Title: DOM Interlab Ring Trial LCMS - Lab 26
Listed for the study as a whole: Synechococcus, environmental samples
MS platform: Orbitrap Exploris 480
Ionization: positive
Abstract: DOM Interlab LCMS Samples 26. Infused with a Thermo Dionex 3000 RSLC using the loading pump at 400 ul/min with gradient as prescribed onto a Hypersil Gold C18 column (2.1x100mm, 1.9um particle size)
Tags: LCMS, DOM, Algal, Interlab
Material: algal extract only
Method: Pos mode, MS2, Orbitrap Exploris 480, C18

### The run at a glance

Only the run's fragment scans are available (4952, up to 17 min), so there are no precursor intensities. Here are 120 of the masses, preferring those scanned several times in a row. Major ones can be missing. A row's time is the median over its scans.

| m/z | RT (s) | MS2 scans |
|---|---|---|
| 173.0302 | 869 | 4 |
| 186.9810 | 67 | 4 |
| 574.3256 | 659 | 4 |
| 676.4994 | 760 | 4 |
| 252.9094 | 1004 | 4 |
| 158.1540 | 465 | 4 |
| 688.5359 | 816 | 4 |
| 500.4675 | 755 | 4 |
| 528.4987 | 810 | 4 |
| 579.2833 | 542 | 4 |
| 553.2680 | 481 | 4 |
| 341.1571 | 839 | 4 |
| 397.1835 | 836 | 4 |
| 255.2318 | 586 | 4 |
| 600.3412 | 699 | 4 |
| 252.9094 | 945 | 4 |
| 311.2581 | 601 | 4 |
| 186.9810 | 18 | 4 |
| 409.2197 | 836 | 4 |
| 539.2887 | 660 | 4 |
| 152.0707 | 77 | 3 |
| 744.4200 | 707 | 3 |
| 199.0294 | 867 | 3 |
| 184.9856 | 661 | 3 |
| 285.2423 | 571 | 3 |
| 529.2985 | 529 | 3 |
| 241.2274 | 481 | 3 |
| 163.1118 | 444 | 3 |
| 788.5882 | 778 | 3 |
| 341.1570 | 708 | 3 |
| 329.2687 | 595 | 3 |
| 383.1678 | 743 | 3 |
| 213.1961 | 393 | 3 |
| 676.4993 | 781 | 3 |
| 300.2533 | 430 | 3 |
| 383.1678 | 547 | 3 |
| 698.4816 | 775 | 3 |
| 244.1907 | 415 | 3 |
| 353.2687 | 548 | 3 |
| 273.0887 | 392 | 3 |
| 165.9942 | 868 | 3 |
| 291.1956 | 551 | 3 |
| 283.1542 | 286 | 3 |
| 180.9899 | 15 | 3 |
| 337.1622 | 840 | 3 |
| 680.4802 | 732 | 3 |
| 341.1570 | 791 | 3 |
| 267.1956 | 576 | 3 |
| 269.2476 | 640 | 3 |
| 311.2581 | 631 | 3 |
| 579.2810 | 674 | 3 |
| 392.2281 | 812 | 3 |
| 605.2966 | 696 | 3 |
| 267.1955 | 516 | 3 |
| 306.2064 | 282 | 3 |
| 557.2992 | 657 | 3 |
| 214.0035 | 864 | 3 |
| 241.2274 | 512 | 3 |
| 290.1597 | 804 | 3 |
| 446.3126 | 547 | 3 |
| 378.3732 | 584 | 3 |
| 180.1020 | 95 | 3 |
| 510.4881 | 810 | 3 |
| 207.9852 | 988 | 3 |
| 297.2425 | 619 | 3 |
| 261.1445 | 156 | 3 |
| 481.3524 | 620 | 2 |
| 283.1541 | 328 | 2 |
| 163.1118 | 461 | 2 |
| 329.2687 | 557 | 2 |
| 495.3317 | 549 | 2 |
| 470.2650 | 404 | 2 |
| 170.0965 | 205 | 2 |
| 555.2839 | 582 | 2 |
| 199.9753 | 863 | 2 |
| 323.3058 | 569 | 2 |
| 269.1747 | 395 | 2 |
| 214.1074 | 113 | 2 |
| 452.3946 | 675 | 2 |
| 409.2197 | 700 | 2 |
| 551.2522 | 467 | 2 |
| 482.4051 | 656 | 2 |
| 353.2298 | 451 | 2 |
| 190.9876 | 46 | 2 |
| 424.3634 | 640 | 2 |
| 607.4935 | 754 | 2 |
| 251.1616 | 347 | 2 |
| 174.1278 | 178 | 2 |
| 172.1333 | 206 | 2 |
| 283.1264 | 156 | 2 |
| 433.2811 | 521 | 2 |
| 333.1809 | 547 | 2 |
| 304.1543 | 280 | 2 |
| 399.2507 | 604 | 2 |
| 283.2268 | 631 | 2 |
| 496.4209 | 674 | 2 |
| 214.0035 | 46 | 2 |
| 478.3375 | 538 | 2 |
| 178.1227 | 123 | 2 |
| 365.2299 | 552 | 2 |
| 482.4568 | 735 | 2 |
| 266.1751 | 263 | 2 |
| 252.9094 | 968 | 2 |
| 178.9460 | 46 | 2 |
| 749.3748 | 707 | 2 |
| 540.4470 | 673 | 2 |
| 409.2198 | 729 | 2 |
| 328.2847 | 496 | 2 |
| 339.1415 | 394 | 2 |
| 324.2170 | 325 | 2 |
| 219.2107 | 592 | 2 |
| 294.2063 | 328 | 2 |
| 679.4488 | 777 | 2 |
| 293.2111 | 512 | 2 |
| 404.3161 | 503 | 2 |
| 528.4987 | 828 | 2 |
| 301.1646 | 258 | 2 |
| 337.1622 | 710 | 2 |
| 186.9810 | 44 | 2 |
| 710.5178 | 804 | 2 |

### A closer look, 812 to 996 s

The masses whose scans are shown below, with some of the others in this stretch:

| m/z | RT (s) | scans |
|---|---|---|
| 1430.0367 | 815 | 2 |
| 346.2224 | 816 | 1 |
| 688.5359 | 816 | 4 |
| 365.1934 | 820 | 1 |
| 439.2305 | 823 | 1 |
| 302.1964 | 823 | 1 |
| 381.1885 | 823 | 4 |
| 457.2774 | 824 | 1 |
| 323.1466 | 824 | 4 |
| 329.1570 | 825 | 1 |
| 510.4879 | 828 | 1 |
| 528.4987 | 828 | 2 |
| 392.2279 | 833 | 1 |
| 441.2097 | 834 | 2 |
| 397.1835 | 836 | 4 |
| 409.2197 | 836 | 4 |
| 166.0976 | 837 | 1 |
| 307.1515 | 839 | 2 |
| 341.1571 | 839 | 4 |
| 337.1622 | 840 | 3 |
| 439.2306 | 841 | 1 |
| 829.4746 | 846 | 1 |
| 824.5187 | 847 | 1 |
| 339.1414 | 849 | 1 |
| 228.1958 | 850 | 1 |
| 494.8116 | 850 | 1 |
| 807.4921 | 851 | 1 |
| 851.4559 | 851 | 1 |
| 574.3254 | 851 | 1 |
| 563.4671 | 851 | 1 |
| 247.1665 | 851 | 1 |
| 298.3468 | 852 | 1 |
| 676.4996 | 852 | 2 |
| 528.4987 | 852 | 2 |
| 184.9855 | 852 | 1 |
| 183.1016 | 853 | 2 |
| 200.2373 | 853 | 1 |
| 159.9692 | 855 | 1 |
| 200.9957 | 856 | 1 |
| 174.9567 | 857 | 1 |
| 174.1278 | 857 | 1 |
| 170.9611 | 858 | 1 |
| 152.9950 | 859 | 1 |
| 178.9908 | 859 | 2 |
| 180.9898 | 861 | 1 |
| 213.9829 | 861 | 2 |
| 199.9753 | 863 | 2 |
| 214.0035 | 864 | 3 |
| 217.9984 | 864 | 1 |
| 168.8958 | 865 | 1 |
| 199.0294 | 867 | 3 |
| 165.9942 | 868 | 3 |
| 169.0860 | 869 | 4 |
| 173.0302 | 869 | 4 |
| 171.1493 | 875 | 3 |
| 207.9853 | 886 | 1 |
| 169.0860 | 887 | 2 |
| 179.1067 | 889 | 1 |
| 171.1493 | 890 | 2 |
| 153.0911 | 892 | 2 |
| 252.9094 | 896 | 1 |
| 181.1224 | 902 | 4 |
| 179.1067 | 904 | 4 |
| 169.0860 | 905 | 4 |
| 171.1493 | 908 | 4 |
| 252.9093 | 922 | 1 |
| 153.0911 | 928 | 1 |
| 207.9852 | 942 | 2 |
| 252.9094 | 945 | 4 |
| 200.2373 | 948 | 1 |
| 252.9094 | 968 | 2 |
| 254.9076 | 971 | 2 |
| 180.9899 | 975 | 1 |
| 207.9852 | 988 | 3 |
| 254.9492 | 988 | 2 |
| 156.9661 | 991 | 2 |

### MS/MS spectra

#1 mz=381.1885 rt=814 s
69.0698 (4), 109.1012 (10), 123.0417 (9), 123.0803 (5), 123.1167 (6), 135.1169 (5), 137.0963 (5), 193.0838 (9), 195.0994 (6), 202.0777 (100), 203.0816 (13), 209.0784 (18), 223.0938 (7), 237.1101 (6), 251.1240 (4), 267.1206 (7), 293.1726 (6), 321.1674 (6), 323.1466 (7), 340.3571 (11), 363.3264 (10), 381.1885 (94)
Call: Likely formula C18H30O7 ([M+Na]+, ion C18H30NaO7+).

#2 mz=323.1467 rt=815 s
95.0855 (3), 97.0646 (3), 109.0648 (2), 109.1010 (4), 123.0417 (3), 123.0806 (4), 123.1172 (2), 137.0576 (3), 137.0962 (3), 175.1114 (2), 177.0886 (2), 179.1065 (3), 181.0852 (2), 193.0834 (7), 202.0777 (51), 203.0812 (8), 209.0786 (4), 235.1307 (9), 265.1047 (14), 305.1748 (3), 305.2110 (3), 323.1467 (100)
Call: Tentative composition C15H24NaO6+.

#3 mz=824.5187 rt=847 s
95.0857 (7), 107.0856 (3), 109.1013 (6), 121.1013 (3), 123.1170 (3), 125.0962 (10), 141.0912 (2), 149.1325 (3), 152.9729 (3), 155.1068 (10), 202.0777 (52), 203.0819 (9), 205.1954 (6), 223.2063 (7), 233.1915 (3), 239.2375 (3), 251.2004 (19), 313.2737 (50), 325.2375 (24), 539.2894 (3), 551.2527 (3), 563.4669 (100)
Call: Tentatively the lipid SQDG 32:2;O (C41H74O13S, [M+NH4]+). (p = 0.54).
Peak formulas, by exact mass:
  563.4669 = C35H63O5+
  325.2375 = C19H33O4+
  313.2737 = C19H37O3+
  251.2004 = C16H27O2+
  223.2063 = C15H27O+
  205.1954 = C15H25+
  155.1068 = C9H15O2+
  125.0962 = C8H13O+
  109.1013 = C8H13+
  95.0857 = C7H11+

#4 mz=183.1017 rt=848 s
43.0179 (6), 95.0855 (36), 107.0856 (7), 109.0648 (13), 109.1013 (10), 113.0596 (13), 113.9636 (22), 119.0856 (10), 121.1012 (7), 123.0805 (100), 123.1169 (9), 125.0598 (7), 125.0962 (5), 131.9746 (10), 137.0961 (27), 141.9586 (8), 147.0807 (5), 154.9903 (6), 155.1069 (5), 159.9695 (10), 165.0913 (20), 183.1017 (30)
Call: Likely formula C10H14O3 ([M+H]+, ion C10H15O3+). (p = 0.85).
Peak formulas, by exact mass:
  183.1017 = C10H15O3+ (precursor)
  165.0913 = C10H13O2+
  155.1069 = C9H15O2+
  147.0807 = C10H11O+
  137.0961 = C9H13O+
  125.0962 = C8H13O+
  125.0598 = C7H9O2+
  123.0805 = C8H11O+
  121.1012 = C9H13+
  119.0856 = C9H11+
  113.0596 = C6H9O2+
  109.1013 = C8H13+
  109.0648 = C7H9O+
  107.0856 = C8H11+
  95.0855 = C7H11+
  43.0179 = C2H3O+

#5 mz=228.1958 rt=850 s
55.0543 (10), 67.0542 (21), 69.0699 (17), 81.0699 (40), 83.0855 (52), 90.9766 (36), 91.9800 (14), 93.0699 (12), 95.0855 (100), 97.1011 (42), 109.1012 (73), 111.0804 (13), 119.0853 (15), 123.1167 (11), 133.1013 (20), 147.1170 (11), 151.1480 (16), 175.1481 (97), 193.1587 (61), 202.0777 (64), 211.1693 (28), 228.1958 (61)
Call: The ion is C13H26NO2+. (p = 1.00). Likely class: Fatty Acyls.
Peak formulas, by exact mass:
  228.1958 = C13H26NO2+ (precursor)
  211.1693 = C13H23O2+
  193.1587 = C13H21O+
  175.1481 = C13H19+
  151.1480 = C11H19+
  147.1170 = C11H15+
  133.1013 = C10H13+
  123.1167 = C9H15+
  119.0853 = C9H11+
  111.0804 = C7H11O+
  109.1012 = C8H13+
  97.1011 = C7H13+
  95.0855 = C7H11+
  93.0699 = C7H9+
  83.0855 = C6H11+
  81.0699 = C6H9+
  69.0699 = C5H9+
  67.0542 = C5H7+
  55.0543 = C4H7+

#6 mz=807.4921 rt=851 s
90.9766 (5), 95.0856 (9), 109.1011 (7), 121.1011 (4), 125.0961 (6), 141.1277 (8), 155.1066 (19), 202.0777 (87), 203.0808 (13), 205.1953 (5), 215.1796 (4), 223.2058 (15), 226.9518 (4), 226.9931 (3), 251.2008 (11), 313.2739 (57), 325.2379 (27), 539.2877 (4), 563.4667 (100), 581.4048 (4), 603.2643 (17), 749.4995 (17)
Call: Elutes with scan 3, and the two masses fit one molecule, C41H74O13S, as [M+NH4]+ there and [M+H]+ here. Going by this scan only: Fragments with one fitting formula: 155.1066 C9H15O2+, 141.1277 C9H17O+, 125.0961 C8H13O+, 109.1011 C8H13+, 95.0856 C7H11+.

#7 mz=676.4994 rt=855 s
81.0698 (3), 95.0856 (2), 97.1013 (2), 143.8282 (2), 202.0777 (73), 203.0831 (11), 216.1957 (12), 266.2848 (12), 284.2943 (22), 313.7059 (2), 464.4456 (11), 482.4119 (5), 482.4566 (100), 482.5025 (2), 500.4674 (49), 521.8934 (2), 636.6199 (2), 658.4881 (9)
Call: Likely formula C36H69NO10 ([M+H]+, ion C36H70NO10+). (p = 0.95).
Peak formulas, by exact mass:
  658.4881 = C36H68NO9+
  500.4674 = C30H62NO4+
  482.4566 = C30H60NO3+
  464.4456 = C30H58NO2+
  284.2943 = C18H38NO+
  266.2848 = C18H36N+
  216.1957 = C12H26NO2+
Structure candidates for C36H69NO10 [M+H]+, most likely first:
  0.22 CCCCCCCCCCCCCCCC(O)C(COC1OC(C(=O)O)C(O)C(O)C1O)NC(=O)C(O)CCCCCCCCCC (in silico)
  0.78 none of these

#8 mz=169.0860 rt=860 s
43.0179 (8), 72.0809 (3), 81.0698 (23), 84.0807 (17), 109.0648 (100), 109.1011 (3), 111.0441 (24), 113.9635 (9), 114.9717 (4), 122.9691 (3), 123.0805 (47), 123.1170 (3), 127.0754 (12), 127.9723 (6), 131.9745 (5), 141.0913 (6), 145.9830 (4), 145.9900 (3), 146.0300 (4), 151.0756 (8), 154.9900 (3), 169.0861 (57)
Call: Formula only (level 4): C9H12O3, [M+H]+.
Peak formulas, by exact mass:
  169.0861 = C9H13O3+ (precursor)
  151.0756 = C9H11O2+
  141.0913 = C8H13O2+
  127.0754 = C7H11O2+
  123.0805 = C8H11O+
  111.0441 = C6H7O2+
  109.0648 = C7H9O+
  81.0698 = C6H9+
  43.0179 = C2H3O+

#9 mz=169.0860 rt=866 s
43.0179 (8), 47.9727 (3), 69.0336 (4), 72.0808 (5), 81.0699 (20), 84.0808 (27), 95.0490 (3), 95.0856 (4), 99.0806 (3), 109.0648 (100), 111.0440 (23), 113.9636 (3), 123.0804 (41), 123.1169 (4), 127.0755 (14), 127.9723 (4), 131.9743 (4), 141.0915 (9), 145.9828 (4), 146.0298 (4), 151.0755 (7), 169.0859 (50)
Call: Formula C9H12O3 ([M+H]+), rings plus double bonds: 4. No structure assigned.
Peak formulas, by exact mass:
  169.0859 = C9H13O3+ (precursor)
  151.0755 = C9H11O2+
  141.0915 = C8H13O2+
  127.0755 = C7H11O2+
  123.0804 = C8H11O+
  111.0440 = C6H7O2+
  109.0648 = C7H9O+
  95.0856 = C7H11+
  81.0699 = C6H9+
  69.0336 = C4H5O+
  43.0179 = C2H3O+

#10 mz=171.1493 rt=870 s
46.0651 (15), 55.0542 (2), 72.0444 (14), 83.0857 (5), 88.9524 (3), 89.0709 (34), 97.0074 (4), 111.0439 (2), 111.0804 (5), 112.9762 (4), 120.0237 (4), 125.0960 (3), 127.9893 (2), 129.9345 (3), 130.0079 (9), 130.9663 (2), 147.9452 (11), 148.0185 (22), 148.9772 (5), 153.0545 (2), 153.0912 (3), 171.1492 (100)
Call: Likely formula C9H18N2O ([M+H]+, ion C9H19N2O+). (p = 0.96).
Peak formulas, by exact mass:
  171.1492 = C9H19N2O+ (precursor)
  125.0960 = C8H13O+
  111.0804 = C7H11O+
  89.0709 = C3H9N2O+
  83.0857 = C6H11+
  72.0444 = C3H6NO+
  55.0542 = C4H7+
  46.0651 = C2H8N+
Structure candidates for C9H18N2O [M+H]+, most likely first:
  0.44 3-Cyclohexyl-1,1-dimethylurea, CN(C)C(=O)NC1CCCCC1
  0.56 none of these

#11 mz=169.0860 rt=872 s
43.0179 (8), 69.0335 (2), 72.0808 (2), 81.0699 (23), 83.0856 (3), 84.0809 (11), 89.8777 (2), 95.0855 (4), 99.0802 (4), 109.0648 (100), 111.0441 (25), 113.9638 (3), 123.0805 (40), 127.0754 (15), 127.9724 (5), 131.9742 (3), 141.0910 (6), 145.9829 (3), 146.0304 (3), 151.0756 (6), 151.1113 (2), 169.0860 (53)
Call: Ion C9H13O3+; neutral C9H12O3, RDBE 4; structure open.
Peak formulas, by exact mass:
  169.0860 = C9H13O3+ (precursor)
  151.0756 = C9H11O2+
  141.0910 = C8H13O2+
  127.0754 = C7H11O2+
  123.0805 = C8H11O+
  111.0441 = C6H7O2+
  109.0648 = C7H9O+
  81.0699 = C6H9+
  43.0179 = C2H3O+

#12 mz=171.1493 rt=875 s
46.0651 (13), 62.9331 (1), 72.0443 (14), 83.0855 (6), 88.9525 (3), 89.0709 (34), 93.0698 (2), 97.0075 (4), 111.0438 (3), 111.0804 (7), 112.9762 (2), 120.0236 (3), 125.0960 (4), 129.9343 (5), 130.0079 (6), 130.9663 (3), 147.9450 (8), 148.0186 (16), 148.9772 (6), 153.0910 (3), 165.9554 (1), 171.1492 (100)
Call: Likely formula C9H18N2O ([M+H]+, ion C9H19N2O+). (p = 0.96).
Peak formulas, by exact mass:
  171.1492 = C9H19N2O+ (precursor)
  125.0960 = C8H13O+
  111.0804 = C7H11O+
  93.0698 = C7H9+
  89.0709 = C3H9N2O+
  83.0855 = C6H11+
  72.0443 = C3H6NO+
  46.0651 = C2H8N+
Structure candidates for C9H18N2O [M+H]+, most likely first:
  0.44 3-Cyclohexyl-1,1-dimethylurea, CN(C)C(=O)NC1CCCCC1
  0.56 none of these

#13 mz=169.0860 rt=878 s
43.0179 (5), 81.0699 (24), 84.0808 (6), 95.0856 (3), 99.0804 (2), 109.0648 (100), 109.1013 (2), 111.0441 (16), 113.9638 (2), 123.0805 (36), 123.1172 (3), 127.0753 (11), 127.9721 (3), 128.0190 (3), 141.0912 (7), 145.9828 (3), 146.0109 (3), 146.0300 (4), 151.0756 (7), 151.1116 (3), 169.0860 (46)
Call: Likely formula C9H12O3 ([M+H]+, ion C9H13O3+). (p = 0.83).
Peak formulas, by exact mass:
  169.0860 = C9H13O3+ (precursor)
  151.0756 = C9H11O2+
  141.0912 = C8H13O2+
  127.0753 = C7H11O2+
  123.0805 = C8H11O+
  111.0441 = C6H7O2+
  109.0648 = C7H9O+
  81.0699 = C6H9+
  43.0179 = C2H3O+
Structure candidates for C9H12O3 [M+H]+, most likely first:
  0.14 3-methyl-2-(3-oxobutyl)-2H-furan-5-one, CC(=O)CCC1OC(=O)C=C1C
  0.14 3,5-dimethyl-5-(2-oxopropyl)furan-2-one, CC(=O)CC1(C)C=C(C)C(=O)O1
  0.05 CC(=O)CCC1=C(C)COC1=O (in silico)
  0.67 none of these

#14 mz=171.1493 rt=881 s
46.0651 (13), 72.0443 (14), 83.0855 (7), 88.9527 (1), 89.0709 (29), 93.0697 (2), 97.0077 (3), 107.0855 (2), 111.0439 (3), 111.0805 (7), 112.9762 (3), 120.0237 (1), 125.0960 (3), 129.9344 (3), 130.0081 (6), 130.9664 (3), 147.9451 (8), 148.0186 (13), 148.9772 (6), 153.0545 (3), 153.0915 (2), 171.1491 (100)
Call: Likely formula C9H18N2O ([M+H]+, ion C9H19N2O+). (p = 0.96).
Peak formulas, by exact mass:
  171.1491 = C9H19N2O+ (precursor)
  125.0960 = C8H13O+
  111.0805 = C7H11O+
  107.0855 = C8H11+
  93.0697 = C7H9+
  89.0709 = C3H9N2O+
  83.0855 = C6H11+
  72.0443 = C3H6NO+
  46.0651 = C2H8N+
Structure candidates for C9H18N2O [M+H]+, most likely first:
  0.44 3-Cyclohexyl-1,1-dimethylurea, CN(C)C(=O)NC1CCCCC1
  0.56 none of these

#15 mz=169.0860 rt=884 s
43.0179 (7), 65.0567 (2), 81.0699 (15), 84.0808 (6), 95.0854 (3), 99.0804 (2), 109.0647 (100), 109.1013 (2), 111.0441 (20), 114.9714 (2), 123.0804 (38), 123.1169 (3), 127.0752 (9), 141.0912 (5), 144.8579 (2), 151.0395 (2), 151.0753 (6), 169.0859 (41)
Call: Likely formula C9H12O3 ([M+H]+, ion C9H13O3+). (p = 0.83).
Peak formulas, by exact mass:
  169.0859 = C9H13O3+ (precursor)
  151.0753 = C9H11O2+
  141.0912 = C8H13O2+
  127.0752 = C7H11O2+
  123.0804 = C8H11O+
  111.0441 = C6H7O2+
  109.0647 = C7H9O+
  81.0699 = C6H9+
  43.0179 = C2H3O+
Structure candidates for C9H12O3 [M+H]+, most likely first:
  0.14 3-methyl-2-(3-oxobutyl)-2H-furan-5-one, CC(=O)CCC1OC(=O)C=C1C
  0.14 3,5-dimethyl-5-(2-oxopropyl)furan-2-one, CC(=O)CC1(C)C=C(C)C(=O)O1
  0.05 CC(=O)CCC1=C(C)COC1=O (in silico)
  0.67 none of these

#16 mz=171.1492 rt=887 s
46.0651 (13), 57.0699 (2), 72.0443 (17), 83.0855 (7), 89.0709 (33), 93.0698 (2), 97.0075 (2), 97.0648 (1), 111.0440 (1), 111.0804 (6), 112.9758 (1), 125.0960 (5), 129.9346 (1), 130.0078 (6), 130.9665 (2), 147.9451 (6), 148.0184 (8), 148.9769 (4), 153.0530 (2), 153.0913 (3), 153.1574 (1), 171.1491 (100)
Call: Likely formula C9H18N2O ([M+H]+, ion C9H19N2O+). (p = 0.97).
Peak formulas, by exact mass:
  171.1491 = C9H19N2O+ (precursor)
  125.0960 = C8H13O+
  111.0804 = C7H11O+
  97.0648 = C6H9O+
  93.0698 = C7H9+
  89.0709 = C3H9N2O+
  83.0855 = C6H11+
  72.0443 = C3H6NO+
  57.0699 = C4H9+
  46.0651 = C2H8N+
Structure candidates for C9H18N2O [M+H]+, most likely first:
  0.44 3-Cyclohexyl-1,1-dimethylurea, CN(C)C(=O)NC1CCCCC1
  0.56 none of these

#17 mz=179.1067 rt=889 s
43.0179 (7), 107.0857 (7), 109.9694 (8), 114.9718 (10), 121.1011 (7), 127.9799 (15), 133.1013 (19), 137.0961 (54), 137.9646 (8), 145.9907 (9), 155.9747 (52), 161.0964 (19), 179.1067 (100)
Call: The ion is C11H15O2+. (p = 0.99).
Peak formulas, by exact mass:
  179.1067 = C11H15O2+ (precursor)
  161.0964 = C11H13O+
  137.0961 = C9H13O+
  133.1013 = C10H13+
  121.1011 = C9H13+
  107.0857 = C8H11+
  43.0179 = C2H3O+

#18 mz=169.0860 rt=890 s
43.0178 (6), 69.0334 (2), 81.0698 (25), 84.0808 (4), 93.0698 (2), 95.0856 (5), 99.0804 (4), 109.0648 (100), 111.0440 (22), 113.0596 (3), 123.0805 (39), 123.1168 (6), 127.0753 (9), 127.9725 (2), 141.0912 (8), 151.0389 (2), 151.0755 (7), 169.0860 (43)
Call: Likely formula C9H12O3 ([M+H]+, ion C9H13O3+). (p = 0.83).
Peak formulas, by exact mass:
  169.0860 = C9H13O3+ (precursor)
  151.0755 = C9H11O2+
  141.0912 = C8H13O2+
  127.0753 = C7H11O2+
  123.0805 = C8H11O+
  111.0440 = C6H7O2+
  109.0648 = C7H9O+
  95.0856 = C7H11+
  81.0698 = C6H9+
  43.0178 = C2H3O+
Structure candidates for C9H12O3 [M+H]+, most likely first:
  0.14 3-methyl-2-(3-oxobutyl)-2H-furan-5-one, CC(=O)CCC1OC(=O)C=C1C
  0.14 3,5-dimethyl-5-(2-oxopropyl)furan-2-one, CC(=O)CC1(C)C=C(C)C(=O)O1
  0.05 CC(=O)CCC1=C(C)COC1=O (in silico)
  0.67 none of these

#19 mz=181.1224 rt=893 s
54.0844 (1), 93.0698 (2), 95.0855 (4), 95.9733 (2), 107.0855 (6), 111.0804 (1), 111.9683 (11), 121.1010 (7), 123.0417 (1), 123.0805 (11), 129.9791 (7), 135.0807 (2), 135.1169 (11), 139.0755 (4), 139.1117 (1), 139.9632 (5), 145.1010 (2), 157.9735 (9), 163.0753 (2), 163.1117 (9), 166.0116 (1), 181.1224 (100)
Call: The ion is C11H17O2+. (p = 1.00).
Peak formulas, by exact mass:
  181.1224 = C11H17O2+ (precursor)
  163.1117 = C11H15O+
  145.1010 = C11H13+
  139.1117 = C9H15O+
  139.0755 = C8H11O2+
  135.1169 = C10H15+
  135.0807 = C9H11O+
  123.0805 = C8H11O+
  121.1010 = C9H13+
  111.0804 = C7H11O+
  107.0855 = C8H11+
  95.0855 = C7H11+
  93.0698 = C7H9+
Structure candidates for C11H16O2 [M+H]+, most likely first:
  0.34 Dihydroactinidiolide, CC1(C)CCCC2(C)OC(=O)C=C12
  0.66 none of these

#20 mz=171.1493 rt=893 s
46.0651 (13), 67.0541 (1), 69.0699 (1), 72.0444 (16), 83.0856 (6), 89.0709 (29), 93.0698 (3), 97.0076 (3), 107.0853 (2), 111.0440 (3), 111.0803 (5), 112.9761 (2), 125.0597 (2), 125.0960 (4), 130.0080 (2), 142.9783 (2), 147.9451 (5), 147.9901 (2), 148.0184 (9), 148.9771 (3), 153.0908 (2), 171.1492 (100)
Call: Likely formula C9H18N2O ([M+H]+, ion C9H19N2O+). (p = 0.98).
Peak formulas, by exact mass:
  171.1492 = C9H19N2O+ (precursor)
  125.0960 = C8H13O+
  111.0803 = C7H11O+
  107.0853 = C8H11+
  93.0698 = C7H9+
  89.0709 = C3H9N2O+
  83.0856 = C6H11+
  72.0444 = C3H6NO+
  69.0699 = C5H9+
  67.0541 = C5H7+
  46.0651 = C2H8N+
Structure candidates for C9H18N2O [M+H]+, most likely first:
  0.45 3-Cyclohexyl-1,1-dimethylurea, CN(C)C(=O)NC1CCCCC1
  0.55 none of these

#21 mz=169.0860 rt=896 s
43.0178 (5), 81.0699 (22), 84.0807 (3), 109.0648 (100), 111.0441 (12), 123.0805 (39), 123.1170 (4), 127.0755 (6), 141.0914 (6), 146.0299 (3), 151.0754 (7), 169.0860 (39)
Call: Likely formula C9H12O3 ([M+H]+, ion C9H13O3+). (p = 0.83).
Peak formulas, by exact mass:
  169.0860 = C9H13O3+ (precursor)
  151.0754 = C9H11O2+
  141.0914 = C8H13O2+
  127.0755 = C7H11O2+
  123.0805 = C8H11O+
  111.0441 = C6H7O2+
  109.0648 = C7H9O+
  81.0699 = C6H9+
  43.0178 = C2H3O+
Structure candidates for C9H12O3 [M+H]+, most likely first:
  0.14 3-methyl-2-(3-oxobutyl)-2H-furan-5-one, CC(=O)CCC1OC(=O)C=C1C
  0.14 3,5-dimethyl-5-(2-oxopropyl)furan-2-one, CC(=O)CC1(C)C=C(C)C(=O)O1
  0.05 CC(=O)CCC1=C(C)COC1=O (in silico)
  0.67 none of these

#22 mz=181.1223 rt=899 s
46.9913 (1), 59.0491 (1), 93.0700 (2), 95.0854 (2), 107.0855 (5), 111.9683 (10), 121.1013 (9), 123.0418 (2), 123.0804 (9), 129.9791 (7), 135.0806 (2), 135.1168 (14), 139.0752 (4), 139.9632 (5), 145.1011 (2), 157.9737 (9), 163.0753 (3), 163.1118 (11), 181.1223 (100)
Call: The ion is C11H17O2+. (p = 1.00).
Peak formulas, by exact mass:
  181.1223 = C11H17O2+ (precursor)
  163.1118 = C11H15O+
  145.1011 = C11H13+
  139.0752 = C8H11O2+
  135.1168 = C10H15+
  135.0806 = C9H11O+
  123.0804 = C8H11O+
  121.1013 = C9H13+
  107.0855 = C8H11+
  95.0854 = C7H11+
  93.0700 = C7H9+
  59.0491 = C3H7O+
Structure candidates for C11H16O2 [M+H]+, most likely first:
  0.34 Dihydroactinidiolide, CC1(C)CCCC2(C)OC(=O)C=C12
  0.66 none of these

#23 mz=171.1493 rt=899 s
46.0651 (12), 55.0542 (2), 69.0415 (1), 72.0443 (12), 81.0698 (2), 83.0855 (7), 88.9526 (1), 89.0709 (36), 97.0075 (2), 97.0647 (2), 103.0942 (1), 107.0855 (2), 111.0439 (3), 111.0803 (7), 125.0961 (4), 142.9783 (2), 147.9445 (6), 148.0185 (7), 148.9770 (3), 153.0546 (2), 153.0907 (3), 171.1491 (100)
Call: Likely formula C9H18N2O ([M+H]+, ion C9H19N2O+). (p = 0.98).
Peak formulas, by exact mass:
  171.1491 = C9H19N2O+ (precursor)
  125.0961 = C8H13O+
  111.0803 = C7H11O+
  107.0855 = C8H11+
  97.0647 = C6H9O+
  89.0709 = C3H9N2O+
  83.0855 = C6H11+
  81.0698 = C6H9+
  72.0443 = C3H6NO+
  55.0542 = C4H7+
  46.0651 = C2H8N+
Structure candidates for C9H18N2O [M+H]+, most likely first:
  0.45 3-Cyclohexyl-1,1-dimethylurea, CN(C)C(=O)NC1CCCCC1
  0.55 none of these

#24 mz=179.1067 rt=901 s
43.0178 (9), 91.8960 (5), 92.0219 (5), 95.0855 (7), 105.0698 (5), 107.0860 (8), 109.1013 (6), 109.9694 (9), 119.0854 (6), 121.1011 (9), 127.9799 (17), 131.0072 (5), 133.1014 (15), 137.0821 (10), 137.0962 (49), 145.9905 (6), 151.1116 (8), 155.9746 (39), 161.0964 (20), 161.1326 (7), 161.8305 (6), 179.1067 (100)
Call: The ion is C11H15O2+. (p = 1.00).
Peak formulas, by exact mass:
  179.1067 = C11H15O2+ (precursor)
  161.0964 = C11H13O+
  151.1116 = C10H15O+
  137.0962 = C9H13O+
  133.1014 = C10H13+
  121.1011 = C9H13+
  119.0854 = C9H11+
  109.1013 = C8H13+
  107.0860 = C8H11+
  105.0698 = C8H9+
  95.0855 = C7H11+
  43.0178 = C2H3O+

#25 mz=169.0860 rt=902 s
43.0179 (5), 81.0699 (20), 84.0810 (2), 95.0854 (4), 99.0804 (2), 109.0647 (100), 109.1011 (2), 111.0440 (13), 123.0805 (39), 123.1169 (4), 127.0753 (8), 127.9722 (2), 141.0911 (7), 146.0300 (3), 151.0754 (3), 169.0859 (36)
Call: The ion is C9H13O3+. (p = 1.00).
Peak formulas, by exact mass:
  169.0859 = C9H13O3+ (precursor)
  141.0911 = C8H13O2+
  127.0753 = C7H11O2+
  123.0805 = C8H11O+
  111.0440 = C6H7O2+
  109.0647 = C7H9O+
  81.0699 = C6H9+
  43.0179 = C2H3O+

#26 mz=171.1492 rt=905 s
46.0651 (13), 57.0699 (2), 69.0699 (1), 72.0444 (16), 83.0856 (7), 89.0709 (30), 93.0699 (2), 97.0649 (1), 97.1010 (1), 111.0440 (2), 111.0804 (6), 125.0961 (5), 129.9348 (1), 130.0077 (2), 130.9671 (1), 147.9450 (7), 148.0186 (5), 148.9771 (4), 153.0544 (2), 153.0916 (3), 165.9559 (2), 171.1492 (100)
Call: Likely formula C9H18N2O ([M+H]+, ion C9H19N2O+). (p = 0.98).
Peak formulas, by exact mass:
  171.1492 = C9H19N2O+ (precursor)
  125.0961 = C8H13O+
  111.0804 = C7H11O+
  97.0649 = C6H9O+
  93.0699 = C7H9+
  89.0709 = C3H9N2O+
  83.0856 = C6H11+
  72.0444 = C3H6NO+
  69.0699 = C5H9+
  57.0699 = C4H9+
  46.0651 = C2H8N+
Structure candidates for C9H18N2O [M+H]+, most likely first:
  0.44 3-Cyclohexyl-1,1-dimethylurea, CN(C)C(=O)NC1CCCCC1
  0.56 none of these

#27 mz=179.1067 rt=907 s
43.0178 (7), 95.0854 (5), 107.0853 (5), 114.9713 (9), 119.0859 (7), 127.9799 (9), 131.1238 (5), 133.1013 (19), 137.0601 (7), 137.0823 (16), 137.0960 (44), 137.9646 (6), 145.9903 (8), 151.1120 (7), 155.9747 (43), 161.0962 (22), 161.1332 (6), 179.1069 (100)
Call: The ion is C11H15O2+. (p = 0.99).
Peak formulas, by exact mass:
  179.1069 = C11H15O2+ (precursor)
  161.0962 = C11H13O+
  151.1120 = C10H15O+
  137.0960 = C9H13O+
  137.0601 = C8H9O2+
  133.1013 = C10H13+
  119.0859 = C9H11+
  107.0853 = C8H11+
  95.0854 = C7H11+
  43.0178 = C2H3O+

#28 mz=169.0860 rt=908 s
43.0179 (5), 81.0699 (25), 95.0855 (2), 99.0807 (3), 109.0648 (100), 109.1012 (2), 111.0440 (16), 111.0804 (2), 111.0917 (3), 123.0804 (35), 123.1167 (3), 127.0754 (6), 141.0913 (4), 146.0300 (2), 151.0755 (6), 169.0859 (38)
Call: The ion is C9H13O3+. (p = 1.00).
Peak formulas, by exact mass:
  169.0859 = C9H13O3+ (precursor)
  151.0755 = C9H11O2+
  127.0754 = C7H11O2+
  123.0804 = C8H11O+
  111.0440 = C6H7O2+
  109.0648 = C7H9O+
  81.0699 = C6H9+
  43.0179 = C2H3O+

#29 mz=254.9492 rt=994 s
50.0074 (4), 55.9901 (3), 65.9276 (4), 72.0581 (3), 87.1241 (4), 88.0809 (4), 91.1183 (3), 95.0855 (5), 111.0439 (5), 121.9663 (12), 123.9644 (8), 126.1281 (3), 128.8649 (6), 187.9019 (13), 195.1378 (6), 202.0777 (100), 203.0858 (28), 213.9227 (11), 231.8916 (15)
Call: No confident match or formula.

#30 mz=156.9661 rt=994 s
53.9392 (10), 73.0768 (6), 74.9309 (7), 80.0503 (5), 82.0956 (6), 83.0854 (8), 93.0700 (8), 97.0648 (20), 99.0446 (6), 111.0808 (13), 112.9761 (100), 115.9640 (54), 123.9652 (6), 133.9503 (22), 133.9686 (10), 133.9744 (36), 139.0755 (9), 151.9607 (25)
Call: Likely inorganic or metal-containing ion. (p = 0.80)

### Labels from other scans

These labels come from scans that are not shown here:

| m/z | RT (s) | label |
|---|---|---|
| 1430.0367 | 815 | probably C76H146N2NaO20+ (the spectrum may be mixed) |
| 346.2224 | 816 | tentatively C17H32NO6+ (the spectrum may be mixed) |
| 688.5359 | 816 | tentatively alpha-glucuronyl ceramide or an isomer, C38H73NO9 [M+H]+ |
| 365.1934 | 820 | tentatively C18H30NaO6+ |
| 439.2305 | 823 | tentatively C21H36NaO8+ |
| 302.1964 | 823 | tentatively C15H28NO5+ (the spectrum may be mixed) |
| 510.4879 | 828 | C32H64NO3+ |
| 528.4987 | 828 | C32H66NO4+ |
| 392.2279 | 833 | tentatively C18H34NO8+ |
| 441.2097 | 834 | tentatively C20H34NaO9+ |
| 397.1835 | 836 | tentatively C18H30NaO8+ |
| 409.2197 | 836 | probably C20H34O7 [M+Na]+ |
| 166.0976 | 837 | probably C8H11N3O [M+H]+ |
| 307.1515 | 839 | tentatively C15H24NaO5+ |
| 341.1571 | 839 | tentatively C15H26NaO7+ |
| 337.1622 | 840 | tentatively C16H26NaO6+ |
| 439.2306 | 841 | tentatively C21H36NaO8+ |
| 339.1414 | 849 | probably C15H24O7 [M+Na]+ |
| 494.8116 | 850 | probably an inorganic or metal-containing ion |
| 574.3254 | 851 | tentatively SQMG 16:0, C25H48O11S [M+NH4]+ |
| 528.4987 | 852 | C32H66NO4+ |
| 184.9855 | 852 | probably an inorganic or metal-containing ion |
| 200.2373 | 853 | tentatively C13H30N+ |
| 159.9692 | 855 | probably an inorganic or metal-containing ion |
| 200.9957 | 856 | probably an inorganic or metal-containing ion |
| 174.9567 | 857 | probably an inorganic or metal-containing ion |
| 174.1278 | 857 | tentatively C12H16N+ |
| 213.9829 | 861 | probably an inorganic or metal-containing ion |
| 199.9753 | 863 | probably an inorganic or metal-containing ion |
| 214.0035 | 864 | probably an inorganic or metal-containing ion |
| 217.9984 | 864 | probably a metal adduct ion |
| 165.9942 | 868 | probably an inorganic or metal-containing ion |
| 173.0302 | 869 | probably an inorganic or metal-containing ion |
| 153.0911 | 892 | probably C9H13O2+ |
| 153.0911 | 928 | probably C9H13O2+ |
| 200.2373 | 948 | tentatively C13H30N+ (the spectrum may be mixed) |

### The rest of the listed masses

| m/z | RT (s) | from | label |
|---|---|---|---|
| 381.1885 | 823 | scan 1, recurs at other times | probably C18H30O7 [M+Na]+ (perhaps background, or a peak's tail) |
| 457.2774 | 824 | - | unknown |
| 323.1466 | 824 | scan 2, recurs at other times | tentatively C15H24NaO6+ (perhaps background, or a peak's tail) |
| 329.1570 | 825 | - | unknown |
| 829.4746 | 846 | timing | probably [M+Na]+ of the molecule that gives 824.5187 (tentatively SQDG 32:2;O) |
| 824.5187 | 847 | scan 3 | tentatively SQDG 32:2;O, C41H74O13S [M+NH4]+ |
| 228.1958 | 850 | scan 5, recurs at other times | C13H26NO2+ (perhaps background, or a peak's tail) |
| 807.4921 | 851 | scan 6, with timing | probably [M+H]+ of the molecule that gives 824.5187 (tentatively SQDG 32:2;O) |
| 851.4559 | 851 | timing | probably [M+2Na-H]+ of the molecule that gives 824.5187 (tentatively SQDG 32:2;O) |
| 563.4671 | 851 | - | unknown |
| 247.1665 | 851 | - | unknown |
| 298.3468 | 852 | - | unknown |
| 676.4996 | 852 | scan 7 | probably C36H69NO10 [M+H]+ |
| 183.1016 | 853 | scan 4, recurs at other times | probably C10H14O3 [M+H]+ (perhaps background, or a peak's tail) |
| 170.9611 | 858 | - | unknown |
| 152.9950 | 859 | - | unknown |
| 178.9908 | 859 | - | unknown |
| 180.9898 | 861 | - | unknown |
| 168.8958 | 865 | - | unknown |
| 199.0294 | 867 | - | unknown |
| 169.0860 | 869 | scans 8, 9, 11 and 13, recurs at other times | probably C9H12O3 [M+H]+ (perhaps background, or a peak's tail) |
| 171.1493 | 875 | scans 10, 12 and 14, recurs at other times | probably C9H18N2O [M+H]+ (perhaps background, or a peak's tail) |
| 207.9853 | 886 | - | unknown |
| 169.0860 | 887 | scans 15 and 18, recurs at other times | probably C9H12O3 [M+H]+ (perhaps background, or a peak's tail) |
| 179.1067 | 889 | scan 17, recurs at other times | C11H15O2+ (perhaps background, or a peak's tail) |
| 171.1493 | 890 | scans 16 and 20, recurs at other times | probably C9H18N2O [M+H]+ (perhaps background, or a peak's tail) |
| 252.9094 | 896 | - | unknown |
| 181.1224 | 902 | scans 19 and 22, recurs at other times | C11H17O2+ (perhaps background, or a peak's tail) |
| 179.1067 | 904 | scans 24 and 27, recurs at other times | C11H15O2+ (perhaps background, or a peak's tail) |
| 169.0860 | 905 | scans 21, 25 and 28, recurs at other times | probably C9H12O3 [M+H]+ (perhaps background, or a peak's tail) |
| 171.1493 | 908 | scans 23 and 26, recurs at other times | probably C9H18N2O [M+H]+ (perhaps background, or a peak's tail) |
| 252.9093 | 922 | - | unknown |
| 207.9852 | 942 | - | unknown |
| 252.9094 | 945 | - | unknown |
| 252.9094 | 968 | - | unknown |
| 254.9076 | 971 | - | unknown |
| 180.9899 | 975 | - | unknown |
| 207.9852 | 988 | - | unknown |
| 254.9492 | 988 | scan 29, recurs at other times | unknown (perhaps background, or a peak's tail) |
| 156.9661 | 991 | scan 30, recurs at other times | probably an inorganic or metal-containing ion (perhaps background, or a peak's tail) |

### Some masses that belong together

- At 847 s, 4 masses probably come from one molecule, tentatively SQDG 32:2;O (C41H74O13S): 824.5187 [M+NH4]+, 807.4921 [M+H]+, 829.4746 [M+Na]+ and 851.4559 [M+2Na-H]+.